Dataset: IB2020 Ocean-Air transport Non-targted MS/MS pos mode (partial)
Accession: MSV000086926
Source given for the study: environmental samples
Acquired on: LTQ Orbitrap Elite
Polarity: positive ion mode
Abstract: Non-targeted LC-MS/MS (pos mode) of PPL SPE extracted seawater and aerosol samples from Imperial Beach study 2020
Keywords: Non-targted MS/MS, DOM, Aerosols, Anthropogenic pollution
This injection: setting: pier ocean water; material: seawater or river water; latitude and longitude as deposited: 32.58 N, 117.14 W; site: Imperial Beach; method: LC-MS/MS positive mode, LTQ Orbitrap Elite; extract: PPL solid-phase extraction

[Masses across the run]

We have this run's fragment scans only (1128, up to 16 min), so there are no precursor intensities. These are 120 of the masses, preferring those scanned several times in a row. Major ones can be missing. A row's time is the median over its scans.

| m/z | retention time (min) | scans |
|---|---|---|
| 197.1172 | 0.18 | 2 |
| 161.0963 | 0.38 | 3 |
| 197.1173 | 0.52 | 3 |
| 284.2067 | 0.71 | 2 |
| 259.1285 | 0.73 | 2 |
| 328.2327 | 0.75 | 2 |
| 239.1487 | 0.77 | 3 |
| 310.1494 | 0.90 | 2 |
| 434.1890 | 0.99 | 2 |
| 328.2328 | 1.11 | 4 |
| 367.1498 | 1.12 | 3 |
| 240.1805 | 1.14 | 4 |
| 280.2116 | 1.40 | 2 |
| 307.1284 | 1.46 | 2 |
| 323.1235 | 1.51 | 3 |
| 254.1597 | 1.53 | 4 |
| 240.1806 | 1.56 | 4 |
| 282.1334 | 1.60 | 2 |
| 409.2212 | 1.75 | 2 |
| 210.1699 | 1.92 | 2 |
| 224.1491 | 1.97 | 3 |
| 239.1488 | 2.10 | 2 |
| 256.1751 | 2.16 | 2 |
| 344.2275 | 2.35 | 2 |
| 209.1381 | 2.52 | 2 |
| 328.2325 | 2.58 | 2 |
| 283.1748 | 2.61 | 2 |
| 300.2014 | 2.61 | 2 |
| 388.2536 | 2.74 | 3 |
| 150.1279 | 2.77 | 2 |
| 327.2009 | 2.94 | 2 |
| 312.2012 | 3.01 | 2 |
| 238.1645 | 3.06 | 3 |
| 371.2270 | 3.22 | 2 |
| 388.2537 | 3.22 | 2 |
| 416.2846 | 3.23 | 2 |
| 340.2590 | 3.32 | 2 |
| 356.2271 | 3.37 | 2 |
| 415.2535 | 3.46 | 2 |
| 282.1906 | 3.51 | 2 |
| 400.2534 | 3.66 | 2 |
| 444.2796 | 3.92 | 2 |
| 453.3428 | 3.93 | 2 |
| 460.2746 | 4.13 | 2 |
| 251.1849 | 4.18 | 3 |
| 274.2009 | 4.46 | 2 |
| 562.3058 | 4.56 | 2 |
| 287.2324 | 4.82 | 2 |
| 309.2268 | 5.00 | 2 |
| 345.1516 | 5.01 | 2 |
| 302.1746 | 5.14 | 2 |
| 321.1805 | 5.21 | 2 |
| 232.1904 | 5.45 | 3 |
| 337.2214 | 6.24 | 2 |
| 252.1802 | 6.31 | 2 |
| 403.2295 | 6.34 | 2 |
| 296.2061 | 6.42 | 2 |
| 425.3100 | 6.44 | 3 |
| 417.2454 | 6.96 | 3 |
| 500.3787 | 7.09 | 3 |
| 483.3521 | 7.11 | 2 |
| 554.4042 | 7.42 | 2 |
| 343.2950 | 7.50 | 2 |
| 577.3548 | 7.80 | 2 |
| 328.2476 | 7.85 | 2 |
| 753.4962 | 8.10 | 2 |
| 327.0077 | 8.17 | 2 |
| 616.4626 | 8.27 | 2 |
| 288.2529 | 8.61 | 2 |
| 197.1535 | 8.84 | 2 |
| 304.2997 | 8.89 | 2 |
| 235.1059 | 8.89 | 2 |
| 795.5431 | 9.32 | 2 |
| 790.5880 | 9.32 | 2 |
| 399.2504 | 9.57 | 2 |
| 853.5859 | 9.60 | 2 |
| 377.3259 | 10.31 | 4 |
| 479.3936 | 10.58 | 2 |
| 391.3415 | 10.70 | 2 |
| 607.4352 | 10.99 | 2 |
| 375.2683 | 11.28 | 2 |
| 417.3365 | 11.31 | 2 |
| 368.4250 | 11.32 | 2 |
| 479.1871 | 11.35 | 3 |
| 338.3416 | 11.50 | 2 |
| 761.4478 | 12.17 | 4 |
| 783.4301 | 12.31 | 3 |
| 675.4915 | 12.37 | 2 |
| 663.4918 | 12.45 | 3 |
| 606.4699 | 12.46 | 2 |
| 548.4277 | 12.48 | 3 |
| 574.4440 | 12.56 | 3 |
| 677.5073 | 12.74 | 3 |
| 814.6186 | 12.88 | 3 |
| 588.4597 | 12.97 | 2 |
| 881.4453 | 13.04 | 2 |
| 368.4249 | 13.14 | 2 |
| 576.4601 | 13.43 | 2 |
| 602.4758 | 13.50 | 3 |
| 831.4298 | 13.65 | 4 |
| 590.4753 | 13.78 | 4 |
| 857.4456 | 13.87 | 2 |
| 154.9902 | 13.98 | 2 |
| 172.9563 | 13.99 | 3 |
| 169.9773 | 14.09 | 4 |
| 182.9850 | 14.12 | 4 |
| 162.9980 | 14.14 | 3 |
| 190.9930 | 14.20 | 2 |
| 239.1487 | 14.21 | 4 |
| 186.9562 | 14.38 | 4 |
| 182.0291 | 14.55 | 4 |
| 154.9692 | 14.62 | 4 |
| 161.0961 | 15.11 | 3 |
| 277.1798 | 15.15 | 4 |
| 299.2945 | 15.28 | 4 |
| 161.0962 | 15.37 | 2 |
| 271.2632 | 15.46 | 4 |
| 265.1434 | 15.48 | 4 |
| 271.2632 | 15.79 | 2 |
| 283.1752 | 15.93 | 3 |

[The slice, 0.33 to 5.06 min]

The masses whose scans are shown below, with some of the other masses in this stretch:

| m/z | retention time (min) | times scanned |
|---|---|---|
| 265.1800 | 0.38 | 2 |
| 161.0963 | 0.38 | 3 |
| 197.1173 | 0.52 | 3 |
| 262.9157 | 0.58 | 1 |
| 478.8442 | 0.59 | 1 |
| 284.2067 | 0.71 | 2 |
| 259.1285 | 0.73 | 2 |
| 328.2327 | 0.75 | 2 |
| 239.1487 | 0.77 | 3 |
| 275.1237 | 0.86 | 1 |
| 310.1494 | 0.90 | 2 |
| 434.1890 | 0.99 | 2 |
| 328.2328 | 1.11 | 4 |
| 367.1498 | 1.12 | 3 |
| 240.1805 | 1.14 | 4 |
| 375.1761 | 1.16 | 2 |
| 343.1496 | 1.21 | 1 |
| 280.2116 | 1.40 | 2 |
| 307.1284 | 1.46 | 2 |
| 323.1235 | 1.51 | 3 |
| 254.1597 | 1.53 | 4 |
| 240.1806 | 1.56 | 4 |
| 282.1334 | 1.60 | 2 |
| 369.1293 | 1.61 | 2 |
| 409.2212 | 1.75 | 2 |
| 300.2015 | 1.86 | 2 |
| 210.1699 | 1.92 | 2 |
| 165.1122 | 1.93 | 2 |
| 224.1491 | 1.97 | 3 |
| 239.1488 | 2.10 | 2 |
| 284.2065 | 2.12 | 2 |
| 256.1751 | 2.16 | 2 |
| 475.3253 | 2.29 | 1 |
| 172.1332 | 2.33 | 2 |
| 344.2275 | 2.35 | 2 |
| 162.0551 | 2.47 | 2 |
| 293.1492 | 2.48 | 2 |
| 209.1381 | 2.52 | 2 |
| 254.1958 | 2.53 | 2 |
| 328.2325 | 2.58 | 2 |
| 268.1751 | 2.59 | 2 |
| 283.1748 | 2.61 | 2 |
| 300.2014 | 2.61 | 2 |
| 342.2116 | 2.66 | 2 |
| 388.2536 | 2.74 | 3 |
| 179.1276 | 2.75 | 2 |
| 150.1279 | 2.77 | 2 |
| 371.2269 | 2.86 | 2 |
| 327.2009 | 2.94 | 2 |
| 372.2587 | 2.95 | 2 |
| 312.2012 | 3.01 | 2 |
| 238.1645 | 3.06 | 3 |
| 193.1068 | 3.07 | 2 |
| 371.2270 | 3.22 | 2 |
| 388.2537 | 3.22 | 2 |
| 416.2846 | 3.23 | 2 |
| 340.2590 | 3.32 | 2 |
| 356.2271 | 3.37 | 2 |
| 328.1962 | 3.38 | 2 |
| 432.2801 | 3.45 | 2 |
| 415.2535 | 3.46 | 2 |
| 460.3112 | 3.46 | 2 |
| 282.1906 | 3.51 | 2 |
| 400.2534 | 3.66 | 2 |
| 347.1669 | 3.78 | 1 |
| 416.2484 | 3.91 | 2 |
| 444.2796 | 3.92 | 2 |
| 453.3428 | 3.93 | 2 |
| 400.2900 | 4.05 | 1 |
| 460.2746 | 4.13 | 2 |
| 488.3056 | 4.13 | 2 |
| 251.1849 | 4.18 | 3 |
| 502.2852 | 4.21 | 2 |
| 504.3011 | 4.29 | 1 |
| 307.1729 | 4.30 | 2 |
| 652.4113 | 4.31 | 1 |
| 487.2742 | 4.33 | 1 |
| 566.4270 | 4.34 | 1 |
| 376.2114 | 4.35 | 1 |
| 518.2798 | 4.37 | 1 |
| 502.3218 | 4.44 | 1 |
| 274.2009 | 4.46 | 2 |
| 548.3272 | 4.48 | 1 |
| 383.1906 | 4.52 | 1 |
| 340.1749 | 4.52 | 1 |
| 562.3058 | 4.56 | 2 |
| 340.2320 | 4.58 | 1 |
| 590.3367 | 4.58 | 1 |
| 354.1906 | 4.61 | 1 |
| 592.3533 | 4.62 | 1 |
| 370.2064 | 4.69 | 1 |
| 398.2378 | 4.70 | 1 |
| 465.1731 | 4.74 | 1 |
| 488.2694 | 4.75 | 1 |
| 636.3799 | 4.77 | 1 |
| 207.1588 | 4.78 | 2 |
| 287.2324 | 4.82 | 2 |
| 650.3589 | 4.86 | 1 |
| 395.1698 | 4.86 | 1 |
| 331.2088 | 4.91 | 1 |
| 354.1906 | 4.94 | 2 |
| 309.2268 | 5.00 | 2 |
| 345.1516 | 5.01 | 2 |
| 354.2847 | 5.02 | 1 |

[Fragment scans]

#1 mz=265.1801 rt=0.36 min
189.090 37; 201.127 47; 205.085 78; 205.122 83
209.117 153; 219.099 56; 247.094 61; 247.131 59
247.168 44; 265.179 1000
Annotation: C16H25O3+; most likely C16H24O3 as [M+H]+. No structure assigned. Confidence 0.72.
Peak formulas, by exact mass:
201.127 C14H17O+
205.122 C13H17O2+ (C3H8O lost)
209.117 C12H17O3+ (C4H8 lost)
247.168 C16H23O2+ (H2O lost)
265.179 C16H25O3+ (precursor)

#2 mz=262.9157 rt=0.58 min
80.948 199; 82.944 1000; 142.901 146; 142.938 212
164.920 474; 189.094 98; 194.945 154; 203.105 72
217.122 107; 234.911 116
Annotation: Likely inorganic or metal-containing ion. Confidence 0.80.

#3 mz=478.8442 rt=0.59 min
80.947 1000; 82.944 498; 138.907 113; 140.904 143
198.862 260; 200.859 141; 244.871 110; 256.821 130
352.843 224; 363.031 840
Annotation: Likely inorganic or metal-containing ion. Confidence 0.80.

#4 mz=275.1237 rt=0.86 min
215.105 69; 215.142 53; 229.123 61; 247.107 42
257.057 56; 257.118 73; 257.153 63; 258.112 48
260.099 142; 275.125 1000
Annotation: Formula: undetermined. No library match.

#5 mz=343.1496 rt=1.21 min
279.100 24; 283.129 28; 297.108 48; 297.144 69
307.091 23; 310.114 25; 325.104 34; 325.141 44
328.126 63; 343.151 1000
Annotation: Precursor loses CH2O2 to 297.144. Formula: undetermined. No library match.

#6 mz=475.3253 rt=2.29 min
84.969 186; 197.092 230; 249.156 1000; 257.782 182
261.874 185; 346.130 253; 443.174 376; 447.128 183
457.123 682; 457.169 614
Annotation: Ion formula probably C24H44N4NaO4+. This ion alone may not settle the call.

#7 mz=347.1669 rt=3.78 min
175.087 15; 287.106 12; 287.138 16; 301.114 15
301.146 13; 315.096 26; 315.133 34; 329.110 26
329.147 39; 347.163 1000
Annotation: Formula: undetermined. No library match.

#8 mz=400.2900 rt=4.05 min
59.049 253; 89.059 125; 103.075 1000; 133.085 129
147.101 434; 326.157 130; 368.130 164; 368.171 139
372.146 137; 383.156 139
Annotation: Ion formula probably C18H42NO8+. Confidence 0.59.
Candidates for C18H38O8 [M+NH4]+, with the chance of each:
9% COCCOCCOCCOCCOCCOCCOCCOC(C)C
7% 1,4-bis[2-[2-(2-methoxyethoxy)ethoxy]ethoxy]butane, COCCOCCOCCOCCCCOCCOCCOCCOC
84% something else
Peak formulas, by exact mass:
59.049 C3H7O+
89.059 C4H9O2+
103.075 C5H11O2+
133.085 C6H13O3+
147.101 C7H15O3+

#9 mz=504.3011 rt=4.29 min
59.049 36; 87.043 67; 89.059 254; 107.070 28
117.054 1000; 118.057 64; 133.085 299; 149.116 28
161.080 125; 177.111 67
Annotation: [M+NH4]+ of C21H42O12, probably COC(=O)COCCOCCOCCOCCOCCOCCOCCOCCOCCO. Confidence 0.79.
Candidates for C21H42O12 [M+NH4]+, with the chance of each:
79% COC(=O)COCCOCCOCCOCCOCCOCCOCCOCCOCCO
21% something else
Peak formulas, by exact mass:
87.043 C4H7O2+
89.059 C4H9O2+ (*CCOCCO)
117.054 C5H9O3+
133.085 C6H13O3+ (*CCOCCOCCO)
161.080 C7H13O4+
177.111 C8H17O4+ (*CCOCCOCCOCCO)

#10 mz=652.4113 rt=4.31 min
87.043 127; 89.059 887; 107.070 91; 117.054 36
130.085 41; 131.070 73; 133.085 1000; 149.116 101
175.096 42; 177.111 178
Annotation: [M+NH4]+ of C28H58O15, probably HO-PEG14-OH, OCCOCCOCCOCCOCCOCCOCCOCCOCCOCCOCCOCCOCCOCCO. Confidence 0.84. Class: Organooxygen compounds.
Candidates for C28H58O15 [M+NH4]+, with the chance of each:
84% HO-PEG14-OH, OCCOCCOCCOCCOCCOCCOCCOCCOCCOCCOCCOCCOCCOCCO
16% something else
Peak formulas, by exact mass:
87.043 C4H7O2+
89.059 C4H9O2+ (*CCOCCO)
107.070 C4H11O3+ (*OCCOCCO)
131.070 C6H11O3+
133.085 C6H13O3+ (*CCOCCOCCO)
149.116 C7H17O3+
175.096 C8H15O4+
177.111 C8H17O4+ (*CCOCCOCCOCCO)

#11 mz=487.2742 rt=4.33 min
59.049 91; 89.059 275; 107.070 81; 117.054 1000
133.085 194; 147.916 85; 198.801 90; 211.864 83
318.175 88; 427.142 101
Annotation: Appears at about the same time as scan 9, and the two masses fit one molecule, C21H42O12, as [M+NH4]+ there and [M+H]+ here. Tentatively COC(=O)COCCOCCOCCOCCOCCOCCOCCOCCOCCO (C21H42O12, [M+H]+). Confidence 0.59. Class: Carboxylic acids and derivatives.
Candidates for C21H42O12 [M+H]+, with the chance of each:
59% COC(=O)COCCOCCOCCOCCOCCOCCOCCOCCOCCO
7% O=C(O)CCOCCOCCOCCOCCOCCOCCOCCOCCOCCO
34% something else
Peak formulas, by exact mass:
59.049 C3H7O+
89.059 C4H9O2+
107.070 C4H11O3+
117.054 C5H9O3+
133.085 C6H13O3+

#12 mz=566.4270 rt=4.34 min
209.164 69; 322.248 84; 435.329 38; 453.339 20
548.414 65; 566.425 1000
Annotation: Tentatively O=C1CCCCCNC(=O)CCCCCNC(=O)CCCCCNC(=O)CCCCCNC(=O)CCCCCN1 (C30H55N5O5, [M+H]+). Confidence 0.64.
Candidates for C30H55N5O5 [M+H]+, with the chance of each:
64% O=C1CCCCCNC(=O)CCCCCNC(=O)CCCCCNC(=O)CCCCCNC(=O)CCCCCN1
36% something else
Peak formulas, by exact mass:
209.164 C12H21N2O+
322.248 C18H32N3O2+
548.414 C30H54N5O4+ (H2O lost)
566.425 C30H56N5O5+ (precursor)

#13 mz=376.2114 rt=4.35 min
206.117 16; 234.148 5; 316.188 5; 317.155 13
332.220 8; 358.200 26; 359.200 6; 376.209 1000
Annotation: C21H30NO5+; most likely C21H29NO5 as [M+H]+. No structure assigned. Confidence 0.76.
Candidates for C21H29NO5 [M+H]+, with the chance of each:
46% CCC1C2C(CCCN3C(C4CCC(=O)O4)CCC23)OC12C=C(C)C(=O)O2
54% something else
Peak formulas, by exact mass:
206.117 C12H16NO2+ (C9H14O3 lost)
234.148 C14H20NO2+ (C7H10O3 lost)
316.188 C19H26NO3+ (C2H4O2 lost)
332.220 C20H30NO3+ (CO2 lost)
358.200 C21H28NO4+ (H2O lost)
376.209 C21H30NO5+ (precursor)

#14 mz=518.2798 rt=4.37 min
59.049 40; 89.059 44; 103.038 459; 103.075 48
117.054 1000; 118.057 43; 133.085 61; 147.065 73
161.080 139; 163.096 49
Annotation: Tentatively COC(=O)COCCOCCOCCOCCOCCOCCOCCOCCOCC(=O)O (C21H40O13, [M+NH4]+). Confidence 0.67. Class: Carboxylic acids and derivatives.
Candidates for C21H40O13 [M+NH4]+, with the chance of each:
67% COC(=O)COCCOCCOCCOCCOCCOCCOCCOCCOCC(=O)O
33% something else
Peak formulas, by exact mass:
89.059 C4H9O2+
103.038 C4H7O3+
103.075 C5H11O2+
117.054 C5H9O3+
133.085 C6H13O3+
147.065 C6H11O4+
161.080 C7H13O4+
163.096 C7H15O4+

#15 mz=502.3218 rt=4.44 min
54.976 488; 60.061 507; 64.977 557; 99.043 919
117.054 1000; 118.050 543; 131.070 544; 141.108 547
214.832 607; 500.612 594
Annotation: Ion formula C22H48NO11+; adduct and structure open. A better scan would help confirm this.

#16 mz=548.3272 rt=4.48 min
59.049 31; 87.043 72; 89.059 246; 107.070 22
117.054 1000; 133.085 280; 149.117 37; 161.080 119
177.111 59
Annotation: [M+NH4]+ of C23H46O13, probably COC(=O)COCCOCCOCCOCCOCCOCCOCCOCCOCCOCCO. Confidence 0.73. Class: Carboxylic acids and derivatives.
Candidates for C23H46O13 [M+NH4]+, with the chance of each:
73% COC(=O)COCCOCCOCCOCCOCCOCCOCCOCCOCCOCCO
4% O=C(O)CCOCCOCCOCCOCCOCCOCCOCCOCCOCCOCCO
23% something else
Peak formulas, by exact mass:
87.043 C4H7O2+
89.059 C4H9O2+ (*CCOCCO)
117.054 C5H9O3+
133.085 C6H13O3+ (*CCOCCOCCO)
161.080 C7H13O4+
177.111 C8H17O4+ (*CCOCCOCCOCCO)

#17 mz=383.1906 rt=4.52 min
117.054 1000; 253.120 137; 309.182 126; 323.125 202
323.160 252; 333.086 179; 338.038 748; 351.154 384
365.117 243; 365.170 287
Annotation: Ion formula C16H31O10+; adduct and structure open. A better scan would help confirm this.

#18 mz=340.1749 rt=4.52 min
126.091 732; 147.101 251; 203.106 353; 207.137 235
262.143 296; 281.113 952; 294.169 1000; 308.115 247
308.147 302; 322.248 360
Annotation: Precursor loses CH4O to 308.147, CH2O2 to 294.169. Small ions: 147.101 C7H15O3+, 126.091 C7H12NO+. Formula: undetermined. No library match.

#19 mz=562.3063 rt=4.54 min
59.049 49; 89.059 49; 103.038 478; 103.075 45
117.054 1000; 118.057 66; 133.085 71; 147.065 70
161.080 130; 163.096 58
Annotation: Tentatively COC(=O)COCCOCCOCCOCCOCCOCCOCCOCCOCCOCC(=O)O (C23H44O14, [M+NH4]+). Confidence 0.63. Class: Carboxylic acids and derivatives.
Candidates for C23H44O14 [M+NH4]+, with the chance of each:
63% COC(=O)COCCOCCOCCOCCOCCOCCOCCOCCOCCOCC(=O)O
37% something else
Peak formulas, by exact mass:
59.049 C3H7O+
89.059 C4H9O2+
103.038 C4H7O3+
103.075 C5H11O2+
117.054 C5H9O3+
133.085 C6H13O3+
147.065 C6H11O4+
161.080 C7H13O4+
163.096 C7H15O4+

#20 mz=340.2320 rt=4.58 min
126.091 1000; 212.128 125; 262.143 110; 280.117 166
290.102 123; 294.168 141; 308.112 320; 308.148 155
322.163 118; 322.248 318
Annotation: Small ions: 126.091 C7H12NO+. Formula: undetermined. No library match.

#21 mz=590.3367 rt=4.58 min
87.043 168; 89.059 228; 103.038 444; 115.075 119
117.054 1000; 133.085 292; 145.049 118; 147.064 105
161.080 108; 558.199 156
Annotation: C25H52NO14+; most likely C25H48O14 as [M+NH4]+. No structure assigned. Confidence 0.86. Class: Carboxylic acids and derivatives. A better scan would help confirm this.
Candidates for C25H48O14 [M+NH4]+, with the chance of each:
21% COC(=O)CCOCCOCCOCCOCCOCCOCCOCCOCCOCCOCC(=O)OC
7% CCOC(=O)COCCOCCOCCOCCOCCOCCOCCOCCOCCOCC(=O)OC (in silico)
7% COC(=O)COCCOCCOCCOCCOCCOCCOCCOCCOCCOCCOC(C)=O
4% COC(=O)CCOCCOCCOCCOCCOCCOCCOCCOCCOCCOCCC(=O)O
61% something else
Peak formulas, by exact mass:
87.043 C4H7O2+
89.059 C4H9O2+
103.038 C4H7O3+
115.075 C6H11O2+
117.054 C5H9O3+
133.085 C6H13O3+
145.049 C6H9O4+
147.064 C6H11O4+
161.080 C7H13O4+

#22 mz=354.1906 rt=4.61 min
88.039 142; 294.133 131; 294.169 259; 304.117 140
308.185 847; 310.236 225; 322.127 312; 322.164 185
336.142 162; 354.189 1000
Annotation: Ion formula probably C18H28NO6+. Confidence 0.65.
Peak formulas, by exact mass:
88.039 C3H6NO2+
294.133 C15H20NO5+ (C3H8O lost)
294.169 C16H24NO4+ (C2H4O2 lost)
308.185 C17H26NO4+ (CH2O2 lost)
322.164 C17H24NO5+ (CH4O lost)
354.189 C18H28NO6+ (precursor)

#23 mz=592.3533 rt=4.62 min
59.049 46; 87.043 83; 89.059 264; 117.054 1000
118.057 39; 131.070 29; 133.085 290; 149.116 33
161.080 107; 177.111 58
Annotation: [M+NH4]+ of C25H50O14, probably COC(=O)COCCOCCOCCOCCOCCOCCOCCOCCOCCOCCOCCO. Confidence 0.73.
Candidates for C25H50O14 [M+NH4]+, with the chance of each:
73% COC(=O)COCCOCCOCCOCCOCCOCCOCCOCCOCCOCCOCCO
27% something else
Peak formulas, by exact mass:
59.049 C3H7O+
87.043 C4H7O2+
89.059 C4H9O2+ (*CCOCCO)
117.054 C5H9O3+
133.085 C6H13O3+ (*CCOCCOCCO)
161.080 C7H13O4+
177.111 C8H17O4+ (*CCOCCOCCOCCO)

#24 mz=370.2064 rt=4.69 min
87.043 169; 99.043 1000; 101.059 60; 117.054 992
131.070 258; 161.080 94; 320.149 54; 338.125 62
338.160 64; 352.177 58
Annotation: Candidate ion formulas, none certain: C15H32NO9+, score 0.65. Assuming C15H32NO9+: assigned ions: 161.080 C7H13O4+, 131.070 C6H11O3+, 117.054 C5H9O3+, 101.059 C5H9O2+, 99.043 C5H7O2+, 87.043 C4H7O2+. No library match.

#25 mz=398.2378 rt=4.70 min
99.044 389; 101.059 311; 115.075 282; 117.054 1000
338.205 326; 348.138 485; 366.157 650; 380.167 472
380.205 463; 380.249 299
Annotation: Small ions: 117.054 C5H9O3+, 115.075 C6H11O2+, 101.059 C5H9O2+, 99.044 C5H7O2+. Formula: undetermined. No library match.

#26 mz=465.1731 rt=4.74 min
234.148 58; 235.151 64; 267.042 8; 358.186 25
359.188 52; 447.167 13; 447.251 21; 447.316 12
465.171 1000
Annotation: Ion formula probably C18H34KO11+. This ion alone may not settle the call.

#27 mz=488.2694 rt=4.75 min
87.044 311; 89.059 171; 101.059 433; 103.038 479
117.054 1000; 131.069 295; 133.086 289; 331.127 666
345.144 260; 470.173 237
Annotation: C20H42NO12+; most likely C20H38O12 as [M+NH4]+. No structure assigned. Confidence 0.76.
Candidates for C20H38O12 [M+NH4]+, with the chance of each:
38% O=C(O)CCOCCOCCOCCOCCOCCOCCOCCOCCC(=O)O
11% COC(=O)COCCOCCOCCOCCOCCOCCOCCOCCC(=O)O
4% COC(=O)COCCOCCOCCOCCOCCOCCOCCOCC(=O)OC
3% COC(=O)CCOCCOCCOCCOCCOCCOCCOCCOCC(=O)O
44% something else
Peak formulas, by exact mass:
87.044 C4H7O2+
89.059 C4H9O2+
101.059 C5H9O2+
103.038 C4H7O3+
117.054 C5H9O3+
131.069 C6H11O3+
133.086 C6H13O3+

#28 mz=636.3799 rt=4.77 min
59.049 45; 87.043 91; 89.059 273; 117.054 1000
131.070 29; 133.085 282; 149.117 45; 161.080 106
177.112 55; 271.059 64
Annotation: [M+NH4]+ of C27H54O15, probably COC(=O)COCCOCCOCCOCCOCCOCCOCCOCCOCCOCCOCCOCCO. Confidence 0.74.
Candidates for C27H54O15 [M+NH4]+, with the chance of each:
74% COC(=O)COCCOCCOCCOCCOCCOCCOCCOCCOCCOCCOCCOCCO
6% O=C(O)CCOCCOCCOCCOCCOCCOCCOCCOCCOCCOCCOCCOCCO
20% something else
Peak formulas, by exact mass:
59.049 C3H7O+
87.043 C4H7O2+
89.059 C4H9O2+ (*CCOCCO)
117.054 C5H9O3+
133.085 C6H13O3+ (*CCOCCOCCO)
149.117 C7H17O3+
161.080 C7H13O4+
177.112 C8H17O4+ (*CCOCCOCCOCCO)
271.059 C15H11O5+

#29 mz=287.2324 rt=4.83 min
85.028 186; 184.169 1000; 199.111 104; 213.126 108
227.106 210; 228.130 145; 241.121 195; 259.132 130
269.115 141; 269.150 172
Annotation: Ion formula probably C15H31N2O3+. A better scan would help confirm this.

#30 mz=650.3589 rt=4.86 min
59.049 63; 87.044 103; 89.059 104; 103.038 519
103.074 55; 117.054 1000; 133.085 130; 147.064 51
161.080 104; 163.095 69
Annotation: [M+NH4]+ of C27H52O16, probably COC(=O)COCCOCCOCCOCCOCCOCCOCCOCCOCCOCCOCCOCC(=O)O. Confidence 0.70. Class: Carboxylic acids and derivatives.
Candidates for C27H52O16 [M+NH4]+, with the chance of each:
70% COC(=O)COCCOCCOCCOCCOCCOCCOCCOCCOCCOCCOCCOCC(=O)O
30% something else
Peak formulas, by exact mass:
59.049 C3H7O+
87.044 C4H7O2+
89.059 C4H9O2+
103.038 C4H7O3+
103.074 C5H11O2+
117.054 C5H9O3+ (*CCOCC(=O)OC)
133.085 C6H13O3+
147.064 C6H11O4+
161.080 C7H13O4+ (*CCOCCOCC(=O)OC)

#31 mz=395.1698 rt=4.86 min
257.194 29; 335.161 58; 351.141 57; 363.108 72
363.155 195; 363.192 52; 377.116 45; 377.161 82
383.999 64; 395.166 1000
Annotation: Ion formula C20H27O8+; adduct and structure open. A better scan would help confirm this.

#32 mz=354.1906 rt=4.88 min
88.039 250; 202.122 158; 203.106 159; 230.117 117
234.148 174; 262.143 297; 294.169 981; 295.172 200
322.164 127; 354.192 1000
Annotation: Precursor loses CH4O to 322.164, C2H4O2 to 294.169. Candidate ion formulas, none certain: C18H28NO6+, score 0.82. Assuming C18H28NO6+: assigned ions: 322.164 C17H24NO5+, 294.169 C16H24NO4+, 262.143 C15H20NO3+, 234.148 C14H20NO2+, 203.106 C13H15O2+, 202.122 C13H16NO+. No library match.

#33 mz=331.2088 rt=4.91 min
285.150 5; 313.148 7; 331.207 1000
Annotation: Ion formula probably C15H32NaO6+. This ion alone may not settle the call.

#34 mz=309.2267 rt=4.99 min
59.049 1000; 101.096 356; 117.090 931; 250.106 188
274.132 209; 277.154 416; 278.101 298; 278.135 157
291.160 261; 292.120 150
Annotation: Small ions: 117.090 C6H13O2+, 101.096 C6H13O+, 59.049 C3H7O+. Formula: undetermined. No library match.

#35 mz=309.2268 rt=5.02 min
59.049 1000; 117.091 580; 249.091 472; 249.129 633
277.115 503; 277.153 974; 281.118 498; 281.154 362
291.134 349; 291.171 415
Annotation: Tentatively PPG (5), CC(O)COC(C)COC(C)COC(C)COC(C)CO (C15H32O6, [M+H]+).

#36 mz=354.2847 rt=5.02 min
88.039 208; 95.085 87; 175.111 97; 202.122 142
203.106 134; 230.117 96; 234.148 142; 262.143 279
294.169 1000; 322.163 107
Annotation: Ion formula C17H40NO6+; adduct and structure open. A better scan would help confirm this. Some main peaks are unassigned, so the spectrum may be mixed.

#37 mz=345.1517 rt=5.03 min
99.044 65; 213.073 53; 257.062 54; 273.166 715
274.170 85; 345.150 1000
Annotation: Ion formula probably C14H26NaO8+. Confidence 0.78.
Peak formulas, by exact mass:
99.044 C5H7O2+
213.073 C8H14NaO5+ (C6H12O3 lost)
257.062 C9H14NaO7+ (C5H12O lost)
273.166 C12H26NaO5+ (C2O3 lost)
345.150 C14H26NaO8+ (precursor)

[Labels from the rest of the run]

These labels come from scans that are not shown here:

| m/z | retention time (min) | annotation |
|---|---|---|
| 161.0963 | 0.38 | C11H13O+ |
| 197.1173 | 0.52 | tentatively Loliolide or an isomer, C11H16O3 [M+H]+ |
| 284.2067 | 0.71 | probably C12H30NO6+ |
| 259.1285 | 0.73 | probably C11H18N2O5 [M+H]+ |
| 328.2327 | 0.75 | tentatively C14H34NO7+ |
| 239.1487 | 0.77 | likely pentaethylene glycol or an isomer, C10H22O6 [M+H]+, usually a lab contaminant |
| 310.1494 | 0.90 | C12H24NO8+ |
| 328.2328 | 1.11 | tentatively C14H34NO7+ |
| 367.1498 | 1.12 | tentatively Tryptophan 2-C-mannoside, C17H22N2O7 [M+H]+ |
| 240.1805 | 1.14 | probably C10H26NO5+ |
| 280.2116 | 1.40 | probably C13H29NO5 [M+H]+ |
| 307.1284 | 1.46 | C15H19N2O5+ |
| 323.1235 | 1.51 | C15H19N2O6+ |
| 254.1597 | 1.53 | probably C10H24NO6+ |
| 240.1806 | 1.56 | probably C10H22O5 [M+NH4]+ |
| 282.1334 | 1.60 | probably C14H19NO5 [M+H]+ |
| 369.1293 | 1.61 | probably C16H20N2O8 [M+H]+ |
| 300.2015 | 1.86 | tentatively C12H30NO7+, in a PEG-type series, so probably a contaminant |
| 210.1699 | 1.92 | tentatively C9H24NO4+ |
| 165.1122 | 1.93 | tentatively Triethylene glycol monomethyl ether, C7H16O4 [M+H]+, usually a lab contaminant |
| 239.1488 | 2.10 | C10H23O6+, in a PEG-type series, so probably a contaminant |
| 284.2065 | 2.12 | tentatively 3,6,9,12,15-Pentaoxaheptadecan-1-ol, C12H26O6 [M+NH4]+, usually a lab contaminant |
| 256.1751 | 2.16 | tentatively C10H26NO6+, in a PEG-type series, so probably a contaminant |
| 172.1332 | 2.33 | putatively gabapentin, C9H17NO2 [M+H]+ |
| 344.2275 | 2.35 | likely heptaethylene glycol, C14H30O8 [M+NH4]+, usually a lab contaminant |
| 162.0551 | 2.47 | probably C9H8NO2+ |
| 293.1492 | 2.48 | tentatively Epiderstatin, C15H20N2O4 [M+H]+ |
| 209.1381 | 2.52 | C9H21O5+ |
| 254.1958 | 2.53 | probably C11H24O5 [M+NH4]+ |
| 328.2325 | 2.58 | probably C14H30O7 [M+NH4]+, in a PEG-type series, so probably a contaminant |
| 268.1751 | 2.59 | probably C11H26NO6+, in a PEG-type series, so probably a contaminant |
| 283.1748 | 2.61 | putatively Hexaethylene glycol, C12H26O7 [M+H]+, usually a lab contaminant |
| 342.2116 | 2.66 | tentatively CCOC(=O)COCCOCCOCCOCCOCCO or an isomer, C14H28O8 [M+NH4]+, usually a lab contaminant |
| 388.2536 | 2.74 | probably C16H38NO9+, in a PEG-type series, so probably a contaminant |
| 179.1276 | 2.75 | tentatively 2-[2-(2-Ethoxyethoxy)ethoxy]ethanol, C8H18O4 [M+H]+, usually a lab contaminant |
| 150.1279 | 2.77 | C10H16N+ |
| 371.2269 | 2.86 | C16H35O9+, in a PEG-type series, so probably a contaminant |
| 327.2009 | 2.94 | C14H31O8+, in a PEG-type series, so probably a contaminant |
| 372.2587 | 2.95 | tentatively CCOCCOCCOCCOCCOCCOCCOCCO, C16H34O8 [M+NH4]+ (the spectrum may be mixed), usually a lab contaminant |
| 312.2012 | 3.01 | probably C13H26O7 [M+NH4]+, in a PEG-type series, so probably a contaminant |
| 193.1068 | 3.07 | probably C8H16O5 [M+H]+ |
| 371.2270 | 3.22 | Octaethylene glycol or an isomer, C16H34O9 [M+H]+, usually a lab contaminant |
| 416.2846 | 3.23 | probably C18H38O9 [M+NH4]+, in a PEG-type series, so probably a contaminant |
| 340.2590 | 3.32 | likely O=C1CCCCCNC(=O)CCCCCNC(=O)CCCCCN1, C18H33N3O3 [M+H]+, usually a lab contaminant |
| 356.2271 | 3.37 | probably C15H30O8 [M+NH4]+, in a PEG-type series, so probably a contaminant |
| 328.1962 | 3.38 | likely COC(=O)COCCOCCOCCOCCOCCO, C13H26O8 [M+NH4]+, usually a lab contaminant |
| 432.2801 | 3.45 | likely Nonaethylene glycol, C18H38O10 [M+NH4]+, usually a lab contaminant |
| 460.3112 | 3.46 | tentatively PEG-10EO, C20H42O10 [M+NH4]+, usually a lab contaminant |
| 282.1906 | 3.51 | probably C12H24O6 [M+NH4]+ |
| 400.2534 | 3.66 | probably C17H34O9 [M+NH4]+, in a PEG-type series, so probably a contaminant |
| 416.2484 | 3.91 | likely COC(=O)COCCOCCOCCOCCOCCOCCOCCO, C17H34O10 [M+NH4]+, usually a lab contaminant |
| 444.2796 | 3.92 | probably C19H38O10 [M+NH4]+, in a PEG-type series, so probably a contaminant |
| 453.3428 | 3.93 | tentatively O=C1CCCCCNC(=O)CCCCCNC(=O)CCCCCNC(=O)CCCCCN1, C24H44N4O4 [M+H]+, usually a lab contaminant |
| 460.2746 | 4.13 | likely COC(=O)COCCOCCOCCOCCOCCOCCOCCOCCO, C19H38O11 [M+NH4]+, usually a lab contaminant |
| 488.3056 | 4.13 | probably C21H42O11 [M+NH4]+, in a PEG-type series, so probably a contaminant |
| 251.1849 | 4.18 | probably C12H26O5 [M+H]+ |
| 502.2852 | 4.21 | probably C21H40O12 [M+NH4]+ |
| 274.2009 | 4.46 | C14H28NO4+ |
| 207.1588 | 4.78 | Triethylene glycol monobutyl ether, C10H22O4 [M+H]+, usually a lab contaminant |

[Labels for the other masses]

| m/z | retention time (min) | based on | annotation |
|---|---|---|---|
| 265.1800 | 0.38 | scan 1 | probably C16H24O3 [M+H]+ |
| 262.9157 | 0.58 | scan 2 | probably an inorganic or metal-containing ion |
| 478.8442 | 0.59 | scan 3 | probably an inorganic or metal-containing ion |
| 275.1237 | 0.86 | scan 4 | unknown |
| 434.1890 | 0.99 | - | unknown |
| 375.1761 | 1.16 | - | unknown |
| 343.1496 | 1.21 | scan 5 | unknown |
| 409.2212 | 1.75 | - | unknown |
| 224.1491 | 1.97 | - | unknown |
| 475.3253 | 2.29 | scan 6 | tentatively C24H44N4NaO4+ |
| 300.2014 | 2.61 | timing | probably [M+NH4]+ of the molecule that gives 283.1748 (putatively Hexaethylene glycol), usually a lab contaminant |
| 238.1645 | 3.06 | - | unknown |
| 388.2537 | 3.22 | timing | probably [M+NH4]+ of the molecule that gives 371.2270 (Octaethylene glycol or an isomer), usually a lab contaminant |
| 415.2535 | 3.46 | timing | probably [M+H]+ of the molecule that gives 432.2801 (likely Nonaethylene glycol), usually a lab contaminant |
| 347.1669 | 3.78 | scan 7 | unknown |
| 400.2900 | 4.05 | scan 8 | tentatively C18H42NO8+ |
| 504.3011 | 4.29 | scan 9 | likely COC(=O)COCCOCCOCCOCCOCCOCCOCCOCCOCCO, C21H42O12 [M+NH4]+, usually a lab contaminant |
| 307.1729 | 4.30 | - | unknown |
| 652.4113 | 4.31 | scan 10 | likely HO-PEG14-OH, C28H58O15 [M+NH4]+, usually a lab contaminant |
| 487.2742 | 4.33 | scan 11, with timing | probably [M+H]+ of the molecule that gives 504.3011 (likely COC(=O)COCCOCCOCCOCCOCCOCCOCCOCCOCCO), usually a lab contaminant |
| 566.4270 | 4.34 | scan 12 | tentatively O=C1CCCCCNC(=O)CCCCCNC(=O)CCCCCNC(=O)CCCCCNC(=O)CCCCCN1, C30H55N5O5 [M+H]+, usually a lab contaminant |
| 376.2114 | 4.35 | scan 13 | probably C21H29NO5 [M+H]+ |
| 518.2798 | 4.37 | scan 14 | tentatively COC(=O)COCCOCCOCCOCCOCCOCCOCCOCCOCC(=O)O, C21H40O13 [M+NH4]+, usually a lab contaminant |
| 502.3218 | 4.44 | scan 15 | probably C22H48NO11+ |
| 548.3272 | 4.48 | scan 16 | likely COC(=O)COCCOCCOCCOCCOCCOCCOCCOCCOCCOCCO, C23H46O13 [M+NH4]+, usually a lab contaminant |
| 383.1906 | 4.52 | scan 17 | probably C16H31O10+ |
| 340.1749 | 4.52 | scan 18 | unknown |
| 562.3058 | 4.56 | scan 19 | tentatively COC(=O)COCCOCCOCCOCCOCCOCCOCCOCCOCCOCC(=O)O, C23H44O14 [M+NH4]+, usually a lab contaminant |
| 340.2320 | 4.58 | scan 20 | unknown |
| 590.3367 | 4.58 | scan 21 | probably C25H48O14 [M+NH4]+ |
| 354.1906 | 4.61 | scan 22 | tentatively C18H28NO6+ |
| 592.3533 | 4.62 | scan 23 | likely COC(=O)COCCOCCOCCOCCOCCOCCOCCOCCOCCOCCOCCO, C25H50O14 [M+NH4]+, usually a lab contaminant |
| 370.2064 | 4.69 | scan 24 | unknown |
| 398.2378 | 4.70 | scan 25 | unknown |
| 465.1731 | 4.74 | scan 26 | tentatively C18H34KO11+ |
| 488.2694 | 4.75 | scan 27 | probably C20H38O12 [M+NH4]+ |
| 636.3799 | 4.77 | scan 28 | likely COC(=O)COCCOCCOCCOCCOCCOCCOCCOCCOCCOCCOCCOCCO, C27H54O15 [M+NH4]+, usually a lab contaminant |
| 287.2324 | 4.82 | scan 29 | tentatively C15H31N2O3+ |
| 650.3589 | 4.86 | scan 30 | likely COC(=O)COCCOCCOCCOCCOCCOCCOCCOCCOCCOCCOCCOCC(=O)O, C27H52O16 [M+NH4]+, usually a lab contaminant |
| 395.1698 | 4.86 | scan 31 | probably C20H27O8+ |
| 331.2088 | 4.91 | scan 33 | tentatively C15H32NaO6+ |
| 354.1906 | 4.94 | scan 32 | unknown |
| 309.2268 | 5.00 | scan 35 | tentatively PPG (5), C15H32O6 [M+H]+, usually a lab contaminant |
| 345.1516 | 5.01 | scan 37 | tentatively C14H26NaO8+ |
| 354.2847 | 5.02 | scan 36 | probably C17H40NO6+ (the spectrum may be mixed) |

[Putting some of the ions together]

- At 2.61 min, 2 masses probably come from one molecule, putatively Hexaethylene glycol (C12H26O7), usually a lab contaminant: 283.1748 [M+H]+ and 300.2014 [M+NH4]+.
- At 3.22 min, 2 masses probably come from one molecule, Octaethylene glycol or an isomer (C16H34O9), usually a lab contaminant: 371.2270 [M+H]+ and 388.2537 [M+NH4]+.
- At 3.45 min, 2 masses probably come from one molecule, likely Nonaethylene glycol (C18H38O10), usually a lab contaminant: 432.2801 [M+NH4]+ and 415.2535 [M+H]+.
- At 4.29 min, 2 masses probably come from one molecule, likely COC(=O)COCCOCCOCCOCCOCCOCCOCCOCCOCCO (C21H42O12), usually a lab contaminant: 504.3011 [M+NH4]+ and 487.2742 [M+H]+.